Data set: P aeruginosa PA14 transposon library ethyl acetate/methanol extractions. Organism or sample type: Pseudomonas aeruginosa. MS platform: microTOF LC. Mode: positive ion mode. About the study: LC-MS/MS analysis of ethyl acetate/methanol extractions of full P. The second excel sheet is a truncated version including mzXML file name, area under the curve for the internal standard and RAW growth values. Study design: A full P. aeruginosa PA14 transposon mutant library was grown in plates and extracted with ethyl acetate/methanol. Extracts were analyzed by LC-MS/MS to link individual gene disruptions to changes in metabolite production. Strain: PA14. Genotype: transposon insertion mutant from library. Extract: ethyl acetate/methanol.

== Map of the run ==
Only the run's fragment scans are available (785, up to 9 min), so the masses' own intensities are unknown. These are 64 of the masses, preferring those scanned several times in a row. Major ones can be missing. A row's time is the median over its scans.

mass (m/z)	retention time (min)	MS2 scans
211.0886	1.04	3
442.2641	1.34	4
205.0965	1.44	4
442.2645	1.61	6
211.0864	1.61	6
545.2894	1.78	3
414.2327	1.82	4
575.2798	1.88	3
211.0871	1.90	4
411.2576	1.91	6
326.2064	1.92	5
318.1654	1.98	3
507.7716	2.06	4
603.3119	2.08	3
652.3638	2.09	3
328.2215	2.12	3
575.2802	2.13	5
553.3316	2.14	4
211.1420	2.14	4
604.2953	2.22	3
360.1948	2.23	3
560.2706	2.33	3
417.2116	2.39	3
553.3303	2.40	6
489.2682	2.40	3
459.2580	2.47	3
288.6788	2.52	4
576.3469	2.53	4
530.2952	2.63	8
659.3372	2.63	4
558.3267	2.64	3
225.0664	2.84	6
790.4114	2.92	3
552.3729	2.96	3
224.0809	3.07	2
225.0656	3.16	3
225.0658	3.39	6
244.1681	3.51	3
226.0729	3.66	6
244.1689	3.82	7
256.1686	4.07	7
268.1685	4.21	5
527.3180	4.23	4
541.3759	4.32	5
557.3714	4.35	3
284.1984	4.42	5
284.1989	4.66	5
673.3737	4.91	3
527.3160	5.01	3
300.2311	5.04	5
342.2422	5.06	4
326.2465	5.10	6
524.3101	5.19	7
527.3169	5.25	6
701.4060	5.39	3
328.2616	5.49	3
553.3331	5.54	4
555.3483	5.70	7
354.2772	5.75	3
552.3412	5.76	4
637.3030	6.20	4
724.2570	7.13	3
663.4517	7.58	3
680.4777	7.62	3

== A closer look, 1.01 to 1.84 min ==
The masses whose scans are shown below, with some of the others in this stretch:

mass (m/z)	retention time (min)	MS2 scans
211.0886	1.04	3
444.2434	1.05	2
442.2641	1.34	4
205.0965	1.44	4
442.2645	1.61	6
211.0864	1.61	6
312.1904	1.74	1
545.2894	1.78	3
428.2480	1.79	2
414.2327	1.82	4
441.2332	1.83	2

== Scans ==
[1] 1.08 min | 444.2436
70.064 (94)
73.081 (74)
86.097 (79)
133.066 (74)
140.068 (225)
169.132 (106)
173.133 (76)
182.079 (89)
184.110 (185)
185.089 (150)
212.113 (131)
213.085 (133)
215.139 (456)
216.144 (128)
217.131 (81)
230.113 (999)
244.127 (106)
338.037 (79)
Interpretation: Likely formula C19H33N5O7 ([M+H]+, ion C19H34N5O7+). This scan alone may not settle the call.
Structure candidates for C19H33N5O7 [M+H]+, most likely first:
CC(C)C(NC(=O)C1CCCN1C(=O)C(NC(=O)C(N)CCC(N)=O)C(C)O)C(=O)O (in silico), p=0.11
other, p=0.89
Assigned peaks:
m/z 70.064 C4H8N+
m/z 86.097 C5H12N+
m/z 133.066 C9H9O+
m/z 173.133 C13H17+
m/z 215.139 C10H19N2O3+
m/z 217.131 C8H17N4O3+
m/z 230.113 C9H16N3O4+

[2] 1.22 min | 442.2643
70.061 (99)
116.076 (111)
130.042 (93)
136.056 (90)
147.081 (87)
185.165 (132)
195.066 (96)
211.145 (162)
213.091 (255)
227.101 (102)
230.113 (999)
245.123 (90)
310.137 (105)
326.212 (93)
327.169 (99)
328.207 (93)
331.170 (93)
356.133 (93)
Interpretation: Likely formula C20H35N5O6 ([M+H]+, ion C20H36N5O6+). This scan alone may not settle the call.
Assigned peaks:
m/z 147.081 C10H11O+
m/z 185.165 C10H21N2O+
m/z 211.145 C11H19N2O2+
m/z 213.091 C14H13O2+
m/z 230.113 C9H16N3O4+
m/z 245.123 C9H17N4O4+
m/z 310.137 C14H20N3O5+

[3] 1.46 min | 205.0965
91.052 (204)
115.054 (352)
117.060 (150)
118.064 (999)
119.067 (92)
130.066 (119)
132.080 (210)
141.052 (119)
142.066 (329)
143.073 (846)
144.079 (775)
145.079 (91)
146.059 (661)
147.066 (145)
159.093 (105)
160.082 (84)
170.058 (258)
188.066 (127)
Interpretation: [M+H]+ of C11H12N2O2, probably Tryptophan, NC(Cc1c[nH]c2ccccc12)C(=O)O. Class: Indoles and derivatives.
Structure candidates for C11H12N2O2 [M+H]+, most likely first:
Tryptophan, NC(Cc1c[nH]c2ccccc12)C(=O)O, p=0.71
other, p=0.29
Assigned peaks:
m/z 115.054 C9H7+
m/z 118.064 C8H8N+
m/z 130.066 C9H8N+ indolylmethyl (quinolinium)
m/z 132.080 C9H10N+
m/z 142.066 C10H8N+
m/z 144.079 C10H10N+
m/z 146.059 C9H8NO+
m/z 159.093 C10H11N2+ tryptophan immonium
m/z 170.058 C11H8NO+

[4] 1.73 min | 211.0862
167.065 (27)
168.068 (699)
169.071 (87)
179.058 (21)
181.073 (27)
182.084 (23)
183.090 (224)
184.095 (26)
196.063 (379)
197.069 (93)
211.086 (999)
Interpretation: [M+H]+ of C13H10N2O, probably Pyocyanin, C[n+]1c2ccccc2nc2c([O-])cccc21. Class: Diazanaphthalenes.
Structure candidates for C13H10N2O [M+H]+, most likely first:
Pyocyanin, C[n+]1c2ccccc2nc2c([O-])cccc21, p=0.90
other, p=0.10
Assigned peaks:
m/z 183.090 C12H11N2+
m/z 211.086 precursor

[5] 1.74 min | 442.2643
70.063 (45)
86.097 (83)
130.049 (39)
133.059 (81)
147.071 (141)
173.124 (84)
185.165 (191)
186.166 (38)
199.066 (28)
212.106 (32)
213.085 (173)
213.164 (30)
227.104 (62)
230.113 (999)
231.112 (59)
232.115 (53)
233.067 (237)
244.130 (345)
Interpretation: Likely formula C20H35N5O6 ([M+H]+, ion C20H36N5O6+).
Structure candidates for C20H35N5O6 [M+H]+, most likely first:
CCC(C)C(N)C(=O)NC(C(=O)N1CCCC1C(=O)NC(CC(N)=O)C(=O)O)C(C)C (in silico), p=0.06
CC(C)CC(N)C(=O)NC(C(=O)N1CCCC1C(=O)NC(CC(N)=O)C(=O)O)C(C)C (in silico), p=0.04
other, p=0.90
Assigned peaks:
m/z 70.063 C4H8N+
m/z 86.097 C5H12N+
m/z 185.165 C10H21N2O+
m/z 230.113 C9H16N3O4+
m/z 231.112 C13H15N2O2+
m/z 233.067 C10H9N4O3+
m/z 244.130 C10H18N3O4+

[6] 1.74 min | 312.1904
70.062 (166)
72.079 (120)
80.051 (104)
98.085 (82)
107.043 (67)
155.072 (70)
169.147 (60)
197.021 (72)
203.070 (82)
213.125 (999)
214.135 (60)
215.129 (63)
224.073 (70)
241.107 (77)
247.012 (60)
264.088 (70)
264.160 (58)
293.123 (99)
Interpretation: [M+H]+ of C15H25N3O4; probably Val-pro-pro, CC(C)C(N)C(=O)N1CCCC1C(=O)N1CCCC1C(=O)O or a near isomer.
Assigned peaks:
m/z 72.079 C4H10N+
m/z 80.051 C5H6N+
m/z 155.072 C8H11O3+
m/z 213.125 C10H17N2O3+
m/z 214.135 C13H16N3+

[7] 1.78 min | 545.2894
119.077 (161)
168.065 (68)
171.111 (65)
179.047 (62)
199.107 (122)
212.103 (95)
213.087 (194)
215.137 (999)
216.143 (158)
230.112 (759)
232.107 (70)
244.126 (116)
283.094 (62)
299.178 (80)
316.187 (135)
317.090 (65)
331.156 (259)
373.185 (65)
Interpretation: Likely formula C23H40N6O9 ([M+H]+, ion C23H41N6O9+). Class: Carboxylic acids and derivatives. This scan alone may not settle the call.
Structure candidates for C23H40N6O9 [M+H]+, most likely first:
CC(C)C(NC(=O)C1CCCN1C(=O)C(NC(=O)C(CCC(N)=O)NC(=O)C(N)C(C)O)C(C)O)C(=O)O (in silico), p=0.19
other, p=0.81
Assigned peaks:
m/z 168.065 C8H10NO3+
m/z 179.047 C8H7N2O3+
m/z 199.107 C9H15N2O3+
m/z 212.103 C9H14N3O3+
m/z 232.107 C12H14N3O2+
m/z 244.126 C5H18N5O6+
m/z 317.090 C13H17O9+
m/z 331.156 C8H23N6O8+

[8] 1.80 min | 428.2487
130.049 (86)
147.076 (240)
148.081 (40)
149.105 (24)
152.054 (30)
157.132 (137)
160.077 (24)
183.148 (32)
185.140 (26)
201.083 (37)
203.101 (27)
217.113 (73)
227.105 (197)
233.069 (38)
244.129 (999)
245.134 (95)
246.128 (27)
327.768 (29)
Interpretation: Likely formula C19H33N5O6 ([M+H]+, ion C19H34N5O6+). Class: Polypeptides. This scan alone may not settle the call.
Structure candidates for C19H33N5O6 [M+H]+, most likely first:
CCC(C)C(NC(=O)C(C)N)C(=O)N1CCCC1C(=O)NC(CCC(N)=O)C(=O)O (in silico), p=0.11
CC(C)CC(NC(=O)C(C)N)C(=O)N1CCCC1C(=O)NC(CCC(N)=O)C(=O)O (in silico), p=0.07
other, p=0.82
Assigned peaks:
m/z 130.049 C5H8NO3+
m/z 147.076 C5H11N2O3+
m/z 157.132 C8H17N2O+
m/z 244.129 C10H18N3O4+

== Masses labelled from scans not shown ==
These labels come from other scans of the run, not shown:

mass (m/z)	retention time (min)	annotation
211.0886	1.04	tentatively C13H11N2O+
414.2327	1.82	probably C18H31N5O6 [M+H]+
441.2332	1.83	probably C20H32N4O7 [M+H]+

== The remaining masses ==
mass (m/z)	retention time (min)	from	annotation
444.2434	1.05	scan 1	probably C19H33N5O7 [M+H]+
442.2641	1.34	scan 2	probably C20H35N5O6 [M+H]+
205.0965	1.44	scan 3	likely Tryptophan, C11H12N2O2 [M+H]+
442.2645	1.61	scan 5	probably C20H35N5O6 [M+H]+
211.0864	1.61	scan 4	likely Pyocyanin, C13H10N2O [M+H]+
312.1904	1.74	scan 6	likely Val-pro-pro or an isomer, C15H25N3O4 [M+H]+
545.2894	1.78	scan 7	probably C23H40N6O9 [M+H]+
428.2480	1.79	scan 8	probably C19H33N5O6 [M+H]+